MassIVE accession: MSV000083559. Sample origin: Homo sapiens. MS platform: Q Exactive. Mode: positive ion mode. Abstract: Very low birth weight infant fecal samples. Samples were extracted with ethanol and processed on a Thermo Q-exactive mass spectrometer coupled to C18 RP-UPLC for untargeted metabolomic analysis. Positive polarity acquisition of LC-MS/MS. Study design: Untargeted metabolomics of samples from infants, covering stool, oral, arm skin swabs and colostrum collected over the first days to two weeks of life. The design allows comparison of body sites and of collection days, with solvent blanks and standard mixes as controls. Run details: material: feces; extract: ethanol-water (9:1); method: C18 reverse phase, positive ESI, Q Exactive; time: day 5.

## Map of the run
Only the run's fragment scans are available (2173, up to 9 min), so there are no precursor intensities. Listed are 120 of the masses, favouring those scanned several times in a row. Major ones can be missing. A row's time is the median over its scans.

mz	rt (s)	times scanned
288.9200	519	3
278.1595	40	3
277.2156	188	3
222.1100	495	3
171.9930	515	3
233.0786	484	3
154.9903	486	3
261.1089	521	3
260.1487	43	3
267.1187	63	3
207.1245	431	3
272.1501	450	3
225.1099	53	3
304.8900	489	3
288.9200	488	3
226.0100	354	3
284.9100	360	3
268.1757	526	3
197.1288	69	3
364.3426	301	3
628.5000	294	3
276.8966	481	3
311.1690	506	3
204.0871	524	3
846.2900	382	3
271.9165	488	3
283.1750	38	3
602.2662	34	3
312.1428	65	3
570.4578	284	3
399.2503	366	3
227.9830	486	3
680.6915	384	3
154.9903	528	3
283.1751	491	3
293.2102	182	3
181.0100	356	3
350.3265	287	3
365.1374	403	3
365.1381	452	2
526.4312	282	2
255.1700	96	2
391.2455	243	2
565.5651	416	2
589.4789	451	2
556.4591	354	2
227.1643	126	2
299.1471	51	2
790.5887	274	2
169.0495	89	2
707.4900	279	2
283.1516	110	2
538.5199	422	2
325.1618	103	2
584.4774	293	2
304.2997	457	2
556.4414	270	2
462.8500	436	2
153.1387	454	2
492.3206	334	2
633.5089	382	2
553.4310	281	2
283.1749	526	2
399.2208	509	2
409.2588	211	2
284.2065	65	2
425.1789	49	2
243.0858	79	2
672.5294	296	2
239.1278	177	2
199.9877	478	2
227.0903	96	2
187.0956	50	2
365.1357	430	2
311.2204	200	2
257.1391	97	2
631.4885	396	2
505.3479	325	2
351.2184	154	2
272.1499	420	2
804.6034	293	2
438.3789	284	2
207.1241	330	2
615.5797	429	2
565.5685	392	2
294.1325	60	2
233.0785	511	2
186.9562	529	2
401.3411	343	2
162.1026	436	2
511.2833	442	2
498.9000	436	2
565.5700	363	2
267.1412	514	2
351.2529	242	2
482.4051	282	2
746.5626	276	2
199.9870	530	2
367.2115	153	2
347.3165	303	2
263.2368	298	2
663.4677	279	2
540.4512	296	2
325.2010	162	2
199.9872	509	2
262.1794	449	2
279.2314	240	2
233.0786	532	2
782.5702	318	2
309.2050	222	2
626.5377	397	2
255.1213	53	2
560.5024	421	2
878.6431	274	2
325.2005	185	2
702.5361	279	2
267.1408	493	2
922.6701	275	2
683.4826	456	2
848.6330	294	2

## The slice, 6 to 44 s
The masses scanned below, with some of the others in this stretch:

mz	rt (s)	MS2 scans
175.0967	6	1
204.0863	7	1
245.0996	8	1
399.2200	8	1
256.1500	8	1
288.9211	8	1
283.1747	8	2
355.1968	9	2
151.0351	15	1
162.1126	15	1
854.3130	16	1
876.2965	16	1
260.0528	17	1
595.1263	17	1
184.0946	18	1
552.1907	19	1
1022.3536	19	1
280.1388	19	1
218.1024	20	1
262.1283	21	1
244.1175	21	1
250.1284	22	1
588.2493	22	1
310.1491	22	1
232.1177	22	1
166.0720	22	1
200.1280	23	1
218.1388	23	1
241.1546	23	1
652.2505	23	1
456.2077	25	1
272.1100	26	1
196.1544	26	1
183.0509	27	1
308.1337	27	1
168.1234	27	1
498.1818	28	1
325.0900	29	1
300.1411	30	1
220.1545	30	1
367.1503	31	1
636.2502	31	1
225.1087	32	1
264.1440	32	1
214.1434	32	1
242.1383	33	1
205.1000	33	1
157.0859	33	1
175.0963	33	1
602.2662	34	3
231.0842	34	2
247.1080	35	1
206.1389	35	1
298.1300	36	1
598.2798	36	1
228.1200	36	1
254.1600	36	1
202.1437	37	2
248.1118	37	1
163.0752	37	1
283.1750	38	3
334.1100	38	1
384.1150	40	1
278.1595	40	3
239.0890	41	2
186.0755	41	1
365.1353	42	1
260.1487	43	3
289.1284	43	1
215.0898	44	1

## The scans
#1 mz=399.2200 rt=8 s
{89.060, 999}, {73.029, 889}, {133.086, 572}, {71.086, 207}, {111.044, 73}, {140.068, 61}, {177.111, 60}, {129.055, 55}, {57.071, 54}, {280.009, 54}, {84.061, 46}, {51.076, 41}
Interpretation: Ion C17H35O10+, likely [M+H]+ of C17H34O10; structure open. (p = 0.92).
Structure candidates for C17H34O10 [M+H]+, most likely first: O=COCCOCCOCCOCCOCCOCCOCCOCCO (in silico) 0.17; O=C(O)CCOCCOCCOCCOCCOCCOCCOCCO 0.15; something else 0.68
Peaks: 177.111 C8H17O4+; 133.086 C6H13O3+; 129.055 C6H9O3+; 111.044 C6H7O2+; 89.060 C4H9O2+; 73.029 C3H5O2+; 71.086 C5H11+; 57.071 C4H9+

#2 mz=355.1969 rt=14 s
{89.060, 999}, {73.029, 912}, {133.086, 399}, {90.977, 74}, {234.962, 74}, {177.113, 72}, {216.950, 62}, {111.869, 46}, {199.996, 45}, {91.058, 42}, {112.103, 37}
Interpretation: Ion C15H31O9+, likely [M+H]+ of C15H30O9; structure open. (p = 0.97). Likely class: Carboxylic acids and derivatives.
Structure candidates for C15H30O9 [M+H]+, most likely first: O=COCCOCCOCCOCCOCCOCCOCCO (in silico) 0.22; something else 0.78
Peaks: 177.113 C8H17O4+; 133.086 C6H13O3+; 89.060 C4H9O2+; 73.029 C3H5O2+

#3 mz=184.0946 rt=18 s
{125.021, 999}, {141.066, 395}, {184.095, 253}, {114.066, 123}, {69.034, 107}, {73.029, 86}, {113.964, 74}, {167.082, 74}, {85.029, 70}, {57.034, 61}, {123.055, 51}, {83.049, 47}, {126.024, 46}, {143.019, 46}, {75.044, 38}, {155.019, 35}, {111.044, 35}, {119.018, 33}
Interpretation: Likely Carnitine, C[N+](C)(C)CC(O)CC(=O)O (C7H15NO3, [M+Na]+). A better scan would help confirm this. (p = 0.72).
Structure candidates for C7H16NO3 [M+Na]+, most likely first: Carnitine, C[N+](C)(C)CC(O)CC(=O)O 0.72; something else 0.28
Peaks: 184.095 precursor; 125.021 C4H6NaO3+ loss of C3H9N; 85.029 C4H5O2+ acylcarnitine marker; 83.049 C5H7O+; 73.029 C3H5O2+; 69.034 C4H5O+; 57.034 C3H5O+

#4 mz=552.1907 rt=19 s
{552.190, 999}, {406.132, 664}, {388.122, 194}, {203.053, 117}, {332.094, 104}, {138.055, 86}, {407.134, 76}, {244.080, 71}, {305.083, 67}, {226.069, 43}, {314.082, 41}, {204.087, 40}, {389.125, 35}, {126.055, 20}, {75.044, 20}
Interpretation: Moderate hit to Glycan H-Trisaccharide, CC(=O)NC1C(O)OC(CO)C(OC2OC(CO)C(O)C(O)C2OC2OC(C)C(O)C(O)C2O)C1O; C20H35NO15 as [M+Na]+. The formula is firmer than the structure. Ambiguous: Glycan Le-X Trisaccharide (CC(=O)NC1C(O)OC(CO)C(OC2OC(CO)C(O)C(O)C2O)C1OC1OC(C)C(O)C(O)C1O) fits too. Compound class: Organic oxygen compounds > Organooxygen compounds.
Peaks: 552.190 precursor; 406.132 C14H25NNaO11+; 388.122 C14H23NNaO10+; 305.083 C10H18NaO9+; 226.069 C8H13NNaO5+; 203.053 C6H12NaO6+

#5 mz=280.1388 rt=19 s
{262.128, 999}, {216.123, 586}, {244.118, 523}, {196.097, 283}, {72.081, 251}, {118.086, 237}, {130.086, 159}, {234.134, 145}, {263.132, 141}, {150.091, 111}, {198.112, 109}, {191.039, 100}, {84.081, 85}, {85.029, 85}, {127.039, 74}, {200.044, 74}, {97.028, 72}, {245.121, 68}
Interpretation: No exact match. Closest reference: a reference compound, CC(C)(C)C(N)C(=O)OCC(=O)C(O)C(O)C(O)CO ([M+H]+ 294.1547), shifted by -14.0157 (-CH2). 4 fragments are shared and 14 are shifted. Ion C11H22NO7+, neutral C11H21NO7. The formula is firmer than the structure.
Peaks: 262.128 C11H20NO6+ loss of H2O; 244.118 C11H18NO5+ loss of 2 H2O; 234.134 C10H20NO5+ loss of CH2O2; 216.123 C10H18NO4+ loss of CH2O2 + H2O; 198.112 C10H16NO3+; 196.097 C10H14NO3+; 150.091 C9H12NO+; 130.086 C6H12NO2+; 118.086 C5H12NO2+; 97.028 C5H5O2+; 85.029 C4H5O2+; 84.081 C5H10N+; 72.081 C4H10N+

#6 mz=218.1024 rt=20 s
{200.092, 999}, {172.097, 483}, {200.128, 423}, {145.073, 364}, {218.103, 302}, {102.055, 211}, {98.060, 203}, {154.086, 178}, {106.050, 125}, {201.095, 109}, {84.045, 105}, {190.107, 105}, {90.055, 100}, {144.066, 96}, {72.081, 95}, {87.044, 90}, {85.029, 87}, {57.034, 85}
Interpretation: Composition C9H16NO5+; not identified further. (p = 1.00). Likely class: Carboxylic acids and derivatives.
Structure candidates, most likely first: CC(C(=O)O)N1CC(O)C(O)C(O)C1CO as [M+H-H2O]+ 0.07; O=C(O)C1CCC(O)C2C(O)C(O)CN12 as [M+H]+ 0.06; something else 0.87
Peaks: 218.103 precursor; 200.092 C9H14NO4+ loss of H2O; 190.107 C8H16NO4+ loss of CO; 172.097 C8H14NO3+ loss of CH2O2; 154.086 C8H12NO2+ loss of CH2O2 + H2O; 144.066 C6H10NO3+ loss of C3H6O2; 106.050 C3H8NO3+; 102.055 C4H8NO2+; 98.060 C5H8NO+; 90.055 C3H8NO2+; 87.044 C4H7O2+; 85.029 C4H5O2+; 84.045 C4H6NO+; 72.081 C4H10N+; 57.034 C3H5O+

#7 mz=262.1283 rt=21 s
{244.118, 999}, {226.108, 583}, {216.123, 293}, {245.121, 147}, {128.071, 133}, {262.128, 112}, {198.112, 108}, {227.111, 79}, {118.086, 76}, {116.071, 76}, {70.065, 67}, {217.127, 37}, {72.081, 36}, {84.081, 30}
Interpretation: Elutes with scan 5, and the two masses fit one molecule, C11H21NO7, as [M+H]+ there and [M+H-H2O]+ here. The ion is then C11H20NO6+.
Peaks: 262.128 precursor; 244.118 C11H18NO5+ loss of H2O; 226.108 C11H16NO4+ loss of 2 H2O; 216.123 C10H18NO4+ loss of CH2O2; 198.112 C10H16NO3+ loss of CH2O2 + H2O; 128.071 C6H10NO2+; 118.086 C5H12NO2+; 116.071 C5H10NO2+; 70.065 C4H8N+

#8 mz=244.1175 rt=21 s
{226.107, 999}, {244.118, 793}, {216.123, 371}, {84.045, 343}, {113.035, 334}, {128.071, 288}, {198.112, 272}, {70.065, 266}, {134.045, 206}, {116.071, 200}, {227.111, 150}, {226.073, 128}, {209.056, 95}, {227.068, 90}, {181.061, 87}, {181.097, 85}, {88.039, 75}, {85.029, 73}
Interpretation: Composition C11H18NO5+; not identified further. (p = 0.92).
Peaks: 244.118 precursor; 226.107 C11H16NO4+ loss of H2O; 216.123 C10H18NO4+ loss of CO; 198.112 C10H16NO3+ loss of CH2O2; 134.045 C4H8NO4+; 128.071 C6H10NO2+; 116.071 C5H10NO2+; 88.039 C3H6NO2+; 85.029 C4H5O2+; 84.045 C4H6NO+; 70.065 C4H8N+

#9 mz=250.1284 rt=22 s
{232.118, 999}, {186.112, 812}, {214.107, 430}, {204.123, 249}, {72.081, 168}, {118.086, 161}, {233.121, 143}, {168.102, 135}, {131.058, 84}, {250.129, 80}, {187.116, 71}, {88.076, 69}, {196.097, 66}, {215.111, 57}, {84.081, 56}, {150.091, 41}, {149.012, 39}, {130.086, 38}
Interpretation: Ion C10H20NO6+, likely [M+H]+ of C10H19NO6; structure open. (p = 0.98).
Structure candidates for C10H19NO6 [M+H]+, most likely first: CC(C)C(NCC1(O)OCC(O)C1O)C(=O)O (in silico) 0.14; CC(C)C(NCC(=O)C(O)C(O)CO)C(=O)O 0.13; O=C(O)CCCCNCC1(O)OCC(O)C1O 0.04; something else 0.69
Peaks: 250.129 precursor; 232.118 C10H18NO5+ loss of H2O; 214.107 C10H16NO4+ loss of 2 H2O; 204.123 C9H18NO4+ loss of CH2O2; 196.097 C10H14NO3+ loss of 3 H2O; 186.112 C9H16NO3+ loss of CH2O2 + H2O; 168.102 C9H14NO2+; 150.091 C9H12NO+; 118.086 C5H12NO2+; 88.076 C4H10NO+; 84.081 C5H10N+; 72.081 C4H10N+

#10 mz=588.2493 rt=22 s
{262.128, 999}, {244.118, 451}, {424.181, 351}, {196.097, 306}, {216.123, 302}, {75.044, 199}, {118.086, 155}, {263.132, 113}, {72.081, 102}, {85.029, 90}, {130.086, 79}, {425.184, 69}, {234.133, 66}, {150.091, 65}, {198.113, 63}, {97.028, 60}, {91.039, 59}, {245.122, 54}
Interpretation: Ion C23H42NO16+, likely [M+H]+ of C23H41NO16; structure open. (p = 0.95).
Peaks: 424.181 C17H30NO11+; 262.128 C11H20NO6+; 244.118 C11H18NO5+; 234.133 C10H20NO5+; 216.123 C10H18NO4+; 198.113 C10H16NO3+; 196.097 C10H14NO3+; 150.091 C9H12NO+; 130.086 C6H12NO2+; 118.086 C5H12NO2+; 97.028 C5H5O2+; 91.039 C3H7O3+; 85.029 C4H5O2+; 75.044 C3H7O2+; 72.081 C4H10N+

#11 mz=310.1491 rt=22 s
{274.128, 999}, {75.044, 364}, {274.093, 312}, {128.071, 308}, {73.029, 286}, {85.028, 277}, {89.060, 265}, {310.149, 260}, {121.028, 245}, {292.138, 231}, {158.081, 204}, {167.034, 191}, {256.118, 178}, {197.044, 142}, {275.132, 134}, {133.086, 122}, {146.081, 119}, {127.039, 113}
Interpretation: Best ion formula, uncertain: C12H24NO8+. A better scan would help confirm this. (p = 0.71).
Peaks: 310.149 precursor; 292.138 C12H22NO7+ loss of H2O; 274.128 C12H20NO6+ loss of 2 H2O; 256.118 C12H18NO5+ loss of 3 H2O; 197.044 C9H9O5+; 167.034 C8H7O4+; 158.081 C7H12NO3+; 146.081 C6H12NO3+; 133.086 C6H13O3+; 128.071 C6H10NO2+; 127.039 C6H7O3+; 121.028 C7H5O2+; 89.060 C4H9O2+; 85.028 C4H5O2+; 75.044 C3H7O2+; 73.029 C3H5O2+

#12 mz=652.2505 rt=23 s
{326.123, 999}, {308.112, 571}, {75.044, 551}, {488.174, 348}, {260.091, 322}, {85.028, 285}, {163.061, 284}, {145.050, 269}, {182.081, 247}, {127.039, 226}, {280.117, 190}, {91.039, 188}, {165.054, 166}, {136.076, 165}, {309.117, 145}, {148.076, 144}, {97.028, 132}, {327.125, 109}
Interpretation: Small ions: 91.039 C3H7O3+, 85.028 C4H5O2+, 75.044 C3H7O2+.

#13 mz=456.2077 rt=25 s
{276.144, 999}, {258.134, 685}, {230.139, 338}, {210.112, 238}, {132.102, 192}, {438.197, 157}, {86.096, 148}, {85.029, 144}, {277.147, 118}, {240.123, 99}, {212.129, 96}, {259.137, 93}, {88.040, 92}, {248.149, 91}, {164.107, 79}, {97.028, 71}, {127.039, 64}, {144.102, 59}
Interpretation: Ion C18H34NO12+, likely [M+H]+ of C18H33NO12; structure open. (p = 0.97).
Structure candidates for C18H33NO12 [M+H]+, most likely first: CC(C)CC(NCC1(O)OCC(O)C(OC2OC(CO)C(O)C(O)C2O)C1O)C(=O)O 0.23; CC(C)CC(NCC1(O)OC(CO)C(OC2OC(CO)C(O)C(O)C2O)C1O)C(=O)O 0.13; something else 0.64
Peaks: 438.197 C18H32NO11+ loss of H2O; 276.144 C12H22NO6+; 258.134 C12H20NO5+; 248.149 C11H22NO5+; 240.123 C12H18NO4+; 230.139 C11H20NO4+; 212.129 C11H18NO3+; 210.112 C11H16NO3+; 164.107 C10H14NO+; 144.102 C7H14NO2+; 132.102 C6H14NO2+; 127.039 C6H7O3+; 97.028 C5H5O2+; 88.040 C3H6NO2+; 86.096 C5H12N+; 85.029 C4H5O2+

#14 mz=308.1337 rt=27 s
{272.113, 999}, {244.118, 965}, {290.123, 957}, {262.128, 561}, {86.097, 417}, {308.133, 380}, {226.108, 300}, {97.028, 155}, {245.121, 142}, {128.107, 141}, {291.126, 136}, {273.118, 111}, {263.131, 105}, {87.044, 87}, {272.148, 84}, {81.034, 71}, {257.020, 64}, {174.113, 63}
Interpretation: Ion C12H22NO8+, likely [M+H]+ of C12H21NO8; structure open. (p = 0.97). Likely class: Carboxylic acids and derivatives.
Structure candidates for C12H21NO8 [M+H]+, most likely first: CC(C)CC(NC(=O)C1OC(O)C(O)C(O)C1O)C(=O)O (in silico) 0.10; something else 0.90
Peaks: 308.133 precursor; 290.123 C12H20NO7+ loss of H2O; 272.113 C12H18NO6+ loss of 2 H2O; 262.128 C11H20NO6+ loss of CH2O2; 244.118 C11H18NO5+ loss of CH2O2 + H2O; 226.108 C11H16NO4+; 174.113 C8H16NO3+; 128.107 C7H14NO+; 97.028 C5H5O2+; 87.044 C4H7O2+; 86.097 C5H12N+; 81.034 C5H5O+

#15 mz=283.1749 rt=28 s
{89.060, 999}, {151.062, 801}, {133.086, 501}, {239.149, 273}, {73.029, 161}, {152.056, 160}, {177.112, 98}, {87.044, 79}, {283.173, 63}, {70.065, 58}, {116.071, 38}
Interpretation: Composition C12H27O7+; not identified further. (p = 1.00). Likely class: Organooxygen compounds.
Peaks: 283.173 precursor; 239.149 C10H23O6+ loss of C2H4O; 177.112 C8H17O4+; 133.086 C6H13O3+; 89.060 C4H9O2+; 87.044 C4H7O2+; 73.029 C3H5O2+

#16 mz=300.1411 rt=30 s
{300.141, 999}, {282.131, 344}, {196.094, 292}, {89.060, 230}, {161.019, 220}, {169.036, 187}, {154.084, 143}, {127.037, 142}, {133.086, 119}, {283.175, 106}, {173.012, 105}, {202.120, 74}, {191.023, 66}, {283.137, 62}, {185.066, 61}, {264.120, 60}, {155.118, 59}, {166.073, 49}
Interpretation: Best ion formula, uncertain: C12H23NNaO6+. Another ion of the same compound would help confirm this. (p = 0.72).
Peaks: 300.141 precursor; 282.131 C12H21NNaO5+ loss of H2O; 196.094 C8H15NNaO3+; 154.084 C6H13NNaO2+; 133.086 C6H13O3+; 127.037 C4H8NaO3+; 89.060 C4H9O2+

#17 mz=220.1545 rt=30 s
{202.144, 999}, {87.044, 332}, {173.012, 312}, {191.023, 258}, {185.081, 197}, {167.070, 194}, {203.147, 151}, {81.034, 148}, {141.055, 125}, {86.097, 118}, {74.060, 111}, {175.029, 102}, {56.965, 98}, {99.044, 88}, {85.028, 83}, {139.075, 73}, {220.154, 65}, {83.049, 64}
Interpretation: Ion C10H22NO4+, likely [M+H]+ of C10H21NO4; structure open. (p = 0.98).
Peaks: 220.154 precursor; 202.144 C10H20NO3+ loss of H2O; 139.075 C8H11O2+; 99.044 C5H7O2+; 87.044 C4H7O2+; 86.097 C5H12N+; 85.028 C4H5O2+; 83.049 C5H7O+; 81.034 C5H5O+; 74.060 C3H8NO+

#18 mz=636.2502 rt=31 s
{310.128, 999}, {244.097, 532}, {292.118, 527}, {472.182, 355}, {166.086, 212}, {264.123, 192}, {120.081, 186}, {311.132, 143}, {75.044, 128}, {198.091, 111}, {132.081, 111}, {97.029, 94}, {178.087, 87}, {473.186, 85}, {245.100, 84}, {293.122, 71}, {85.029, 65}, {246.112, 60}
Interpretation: Ion C27H42NO16+, likely [M+H]+ of C27H41NO16; structure open. (p = 0.98).
Peaks: 472.182 C21H30NO11+; 310.128 C15H20NO6+; 292.118 C15H18NO5+; 264.123 C14H18NO4+; 246.112 C14H16NO3+; 244.097 C14H14NO3+; 198.091 C13H12NO+; 178.087 C10H12NO2+; 166.086 C9H12NO2+; 132.081 C9H10N+; 120.081 C8H10N+; 97.029 C5H5O2+; 85.029 C4H5O2+; 75.044 C3H7O2+

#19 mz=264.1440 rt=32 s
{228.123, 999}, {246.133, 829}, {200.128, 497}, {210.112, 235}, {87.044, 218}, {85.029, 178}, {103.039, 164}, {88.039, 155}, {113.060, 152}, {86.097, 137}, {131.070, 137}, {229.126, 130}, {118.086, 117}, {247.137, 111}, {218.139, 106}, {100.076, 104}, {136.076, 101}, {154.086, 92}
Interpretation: Ion C11H22NO6+, likely [M+H]+ of C11H21NO6; structure open. (p = 0.92).
Peaks: 246.133 C11H20NO5+ loss of H2O; 228.123 C11H18NO4+ loss of 2 H2O; 218.139 C10H20NO4+ loss of CH2O2; 210.112 C11H16NO3+ loss of 3 H2O; 200.128 C10H18NO3+ loss of CH2O2 + H2O; 154.086 C8H12NO2+; 136.076 C8H10NO+; 131.070 C6H11O3+; 118.086 C5H12NO2+; 113.060 C6H9O2+; 103.039 C4H7O3+; 100.076 C5H10NO+; 88.039 C3H6NO2+; 87.044 C4H7O2+; 86.097 C5H12N+; 85.029 C4H5O2+

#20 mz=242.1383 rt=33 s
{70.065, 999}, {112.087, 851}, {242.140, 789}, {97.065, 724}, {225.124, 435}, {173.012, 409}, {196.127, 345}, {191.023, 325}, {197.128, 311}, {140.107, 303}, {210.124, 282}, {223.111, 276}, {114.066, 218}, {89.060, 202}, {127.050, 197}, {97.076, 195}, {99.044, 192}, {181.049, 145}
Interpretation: Comes out with scan 17, and together they fit one molecule, C10H21NO4, as [M+H]+ there and [M+Na]+ here. Going by this scan only: Ion C12H20NO4+, likely [M+H]+ of C12H19NO4; structure open.

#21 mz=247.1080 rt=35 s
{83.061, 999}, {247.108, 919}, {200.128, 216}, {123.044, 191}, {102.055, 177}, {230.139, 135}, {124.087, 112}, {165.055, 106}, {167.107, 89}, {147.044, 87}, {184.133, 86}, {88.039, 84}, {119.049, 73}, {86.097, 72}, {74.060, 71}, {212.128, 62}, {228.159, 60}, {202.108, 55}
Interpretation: Ion C13H15N2O3+, likely [M+H]+ of C13H14N2O3; structure open. (p = 0.82).
Peaks: 247.108 precursor; 165.055 C9H9O3+ loss of C4H6N2; 147.044 C9H7O2+; 123.044 C7H7O2+; 119.049 C8H7O+; 102.055 C4H8NO2+; 88.039 C3H6NO2+; 83.061 C4H7N2+; 74.060 C3H8NO+

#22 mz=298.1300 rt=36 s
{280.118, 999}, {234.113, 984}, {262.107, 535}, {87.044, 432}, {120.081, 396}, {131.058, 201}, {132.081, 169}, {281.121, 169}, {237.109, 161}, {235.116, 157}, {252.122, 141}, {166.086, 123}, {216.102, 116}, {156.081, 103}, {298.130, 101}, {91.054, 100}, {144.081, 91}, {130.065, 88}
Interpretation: Ion C14H20NO6+, likely [M+H]+ of C14H19NO6; structure open. (p = 0.96).
Structure candidates for C14H19NO6 [M+H]+, most likely first: O=C(O)C(Cc1ccccc1)NCC1(O)OCC(O)C1O 0.24; O=C(O)C(Cc1ccccc1)NCC(=O)C(O)C(O)CO 0.19; something else 0.57
Peaks: 298.130 precursor; 280.118 C14H18NO5+ loss of H2O; 262.107 C14H16NO4+ loss of 2 H2O; 252.122 C13H18NO4+ loss of CH2O2; 234.113 C13H16NO3+ loss of CH2O2 + H2O; 216.102 C13H14NO2+; 166.086 C9H12NO2+; 156.081 C11H10N+; 144.081 C10H10N+; 132.081 C9H10N+; 130.065 C9H8N+; 120.081 C8H10N+; 91.054 C7H7+; 87.044 C4H7O2+

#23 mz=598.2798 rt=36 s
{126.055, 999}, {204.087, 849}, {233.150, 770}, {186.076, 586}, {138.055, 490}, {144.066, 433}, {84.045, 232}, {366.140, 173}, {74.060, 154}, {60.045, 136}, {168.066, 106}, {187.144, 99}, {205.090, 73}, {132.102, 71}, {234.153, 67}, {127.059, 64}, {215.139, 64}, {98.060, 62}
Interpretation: Ion C24H44N3O14+, likely [M+H]+ of C24H43N3O14; structure open. (p = 1.00). Likely class: Organooxygen compounds.
Structure candidates for C24H43N3O14 [M+H]+, most likely first: CCC(C)C(NC(=O)C(N)C(C)OC1OC(CO)C(O)C(OC2OC(CO)C(O)C(O)C2O)C1NC(C)=O)C(=O)O (in silico) 0.08; CC(=O)NC1C(OC(C)C(N)C(=O)NC(CC(C)C)C(=O)O)OC(CO)C(O)C1OC1OC(CO)C(O)C(O)C1O (in silico) 0.04; something else 0.88
Peaks: 366.140 C14H24NO10+; 233.150 C10H21N2O4+; 215.139 C10H19N2O3+; 204.087 C8H14NO5+; 187.144 C9H19N2O2+; 186.076 C8H12NO4+; 168.066 C8H10NO3+; 144.066 C6H10NO3+; 138.055 C7H8NO2+; 132.102 C6H14NO2+; 126.055 C6H8NO2+; 98.060 C5H8NO+; 84.045 C4H6NO+; 74.060 C3H8NO+; 60.045 C2H6NO+

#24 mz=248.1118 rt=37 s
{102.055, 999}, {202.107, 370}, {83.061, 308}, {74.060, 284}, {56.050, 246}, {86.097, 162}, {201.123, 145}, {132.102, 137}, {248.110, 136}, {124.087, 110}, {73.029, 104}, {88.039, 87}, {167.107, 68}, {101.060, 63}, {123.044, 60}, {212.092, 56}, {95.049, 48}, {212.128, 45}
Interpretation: Best ion formula, uncertain: C10H18NO6+. (p = 0.63).
Peaks: 248.110 precursor; 212.092 C10H14NO4+ loss of 2 H2O; 202.107 C9H16NO4+ loss of CH2O2; 132.102 C6H14NO2+; 123.044 C7H7O2+; 102.055 C4H8NO2+; 101.060 C5H9O2+; 95.049 C6H7O+; 88.039 C3H6NO2+; 86.097 C5H12N+; 74.060 C3H8NO+; 73.029 C3H5O2+; 56.050 C3H6N+

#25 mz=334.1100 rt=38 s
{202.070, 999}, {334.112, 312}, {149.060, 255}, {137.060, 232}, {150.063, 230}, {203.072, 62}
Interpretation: Ion C12H17N5NaO5+, likely [M+Na]+ of C12H17N5O5; structure open. (p = 0.92). Likely class: Purine nucleosides.
Peaks: 334.112 precursor; 202.070 C7H9N5NaO+; 150.063 C5H9N3NaO+; 149.060 C9H9O2+; 137.060 C8H9O2+

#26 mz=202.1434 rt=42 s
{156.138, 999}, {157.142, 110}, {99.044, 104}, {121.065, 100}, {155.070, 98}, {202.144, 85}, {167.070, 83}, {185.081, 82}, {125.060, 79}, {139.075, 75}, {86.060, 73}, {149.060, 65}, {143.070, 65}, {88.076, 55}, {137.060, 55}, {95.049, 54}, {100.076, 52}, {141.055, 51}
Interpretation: Ion C10H20NO3+, likely [M+H]+ of C10H19NO3; structure open. (p = 0.84). Likely class: Carboxylic acids and derivatives.
Peaks: 202.144 precursor; 156.138 C9H18NO+ loss of CH2O2; 143.070 C7H11O3+ loss of C3H9N; 139.075 C8H11O2+; 125.060 C7H9O2+; 121.065 C8H9O+; 100.076 C5H10NO+; 99.044 C5H7O2+; 95.049 C6H7O+; 88.076 C4H10NO+; 86.060 C4H8NO+

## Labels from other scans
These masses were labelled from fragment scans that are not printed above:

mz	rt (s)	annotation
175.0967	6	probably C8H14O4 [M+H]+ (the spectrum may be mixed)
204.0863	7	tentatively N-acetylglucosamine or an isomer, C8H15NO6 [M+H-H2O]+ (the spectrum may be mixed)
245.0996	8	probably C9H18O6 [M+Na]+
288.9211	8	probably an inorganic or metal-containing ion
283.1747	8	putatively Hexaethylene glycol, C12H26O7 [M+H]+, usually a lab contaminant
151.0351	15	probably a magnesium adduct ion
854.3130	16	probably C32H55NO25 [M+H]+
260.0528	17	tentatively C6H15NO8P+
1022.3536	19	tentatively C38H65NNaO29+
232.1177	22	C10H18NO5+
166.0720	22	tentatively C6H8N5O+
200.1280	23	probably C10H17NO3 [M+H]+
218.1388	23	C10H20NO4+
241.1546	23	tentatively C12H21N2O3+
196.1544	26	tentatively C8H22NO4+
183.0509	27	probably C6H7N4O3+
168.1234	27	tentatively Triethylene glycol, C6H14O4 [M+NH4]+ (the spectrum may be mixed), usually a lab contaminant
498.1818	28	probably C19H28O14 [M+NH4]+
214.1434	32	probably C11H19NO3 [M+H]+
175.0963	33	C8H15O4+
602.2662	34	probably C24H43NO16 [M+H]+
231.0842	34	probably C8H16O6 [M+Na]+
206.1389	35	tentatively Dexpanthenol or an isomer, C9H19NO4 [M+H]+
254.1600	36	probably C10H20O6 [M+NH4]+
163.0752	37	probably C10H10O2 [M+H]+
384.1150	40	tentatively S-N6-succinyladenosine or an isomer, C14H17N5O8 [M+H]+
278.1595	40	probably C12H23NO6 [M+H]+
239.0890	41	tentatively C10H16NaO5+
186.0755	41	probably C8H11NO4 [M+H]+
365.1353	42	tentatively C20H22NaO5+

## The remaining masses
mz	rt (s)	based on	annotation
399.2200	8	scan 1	probably C17H34O10 [M+H]+
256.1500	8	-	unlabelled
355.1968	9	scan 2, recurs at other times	probably C15H30O9 [M+H]+ (perhaps background, or a peak's tail)
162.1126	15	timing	probably [M+H]+ of the molecule that gives 184.0946 (likely Carnitine)
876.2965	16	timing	probably [M+Na]+ of the molecule that gives 854.3130 (C32H55NO25)
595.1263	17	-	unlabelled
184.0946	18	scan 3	likely Carnitine, C7H15NO3 [M+Na]+
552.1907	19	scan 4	tentatively Glycan H-Trisaccharide or an isomer, C20H35NO15 [M+Na]+
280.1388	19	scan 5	probably C11H21NO7 [M+H]+
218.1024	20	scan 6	C9H16NO5+
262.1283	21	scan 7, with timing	probably [M+H-H2O]+ of the molecule that gives 280.1388 (C11H21NO7)
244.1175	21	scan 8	C11H18NO5+
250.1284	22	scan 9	probably C10H19NO6 [M+H]+
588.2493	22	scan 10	probably C23H41NO16 [M+H]+
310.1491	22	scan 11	tentatively C12H24NO8+
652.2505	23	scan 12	unlabelled
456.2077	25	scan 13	probably C18H33NO12 [M+H]+
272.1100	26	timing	probably [M+Na]+ of the molecule that gives 250.1284 (C10H19NO6)
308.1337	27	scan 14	probably C12H21NO8 [M+H]+
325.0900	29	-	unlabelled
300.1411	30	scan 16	tentatively C12H23NNaO6+
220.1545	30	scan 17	probably C10H21NO4 [M+H]+
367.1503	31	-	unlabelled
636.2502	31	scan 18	probably C27H41NO16 [M+H]+
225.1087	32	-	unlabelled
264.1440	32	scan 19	probably C11H21NO6 [M+H]+
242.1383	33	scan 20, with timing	probably C12H19NO4 [M+H]+, though it may just be [M+Na]+ of the molecule that gives 220.1545 (C10H21NO4)
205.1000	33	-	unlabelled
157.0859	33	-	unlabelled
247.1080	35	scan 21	probably C13H14N2O3 [M+H]+
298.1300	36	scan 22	probably C14H19NO6 [M+H]+
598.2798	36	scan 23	probably C24H43N3O14 [M+H]+
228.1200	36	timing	probably [M+Na]+ of the molecule that gives 206.1389 (tentatively Dexpanthenol or an isomer)
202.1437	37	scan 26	probably C10H19NO3 [M+H]+
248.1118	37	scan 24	tentatively C10H18NO6+
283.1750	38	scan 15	C12H27O7+
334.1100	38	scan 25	probably C12H17N5O5 [M+Na]+
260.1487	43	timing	probably [M+H-H2O]+ of the molecule that gives 278.1595 (C12H23NO6)
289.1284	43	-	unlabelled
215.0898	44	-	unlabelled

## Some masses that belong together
- At 16 s, 2 masses probably come from one molecule, C32H55NO25: 854.3130 [M+H]+ and 876.2965 [M+Na]+.
- At 18 s, 2 masses probably come from one molecule, likely Carnitine (C7H15NO3): 184.0946 [M+Na]+ and 162.1126 [M+H]+.
- At 19 s, 2 masses probably come from one molecule, C11H21NO7: 280.1388 [M+H]+ and 262.1283 [M+H-H2O]+.
- At 22 s, 2 masses probably come from one molecule, C10H19NO6: 250.1284 [M+H]+ and 272.1100 [M+Na]+.
- At 35 s, 2 masses probably come from one molecule, tentatively Dexpanthenol or an isomer (C9H19NO4): 206.1389 [M+H]+ and 228.1200 [M+Na]+.
- At 40 s, 2 masses probably come from one molecule, C12H23NO6: 278.1595 [M+H]+ and 260.1487 [M+H-H2O]+.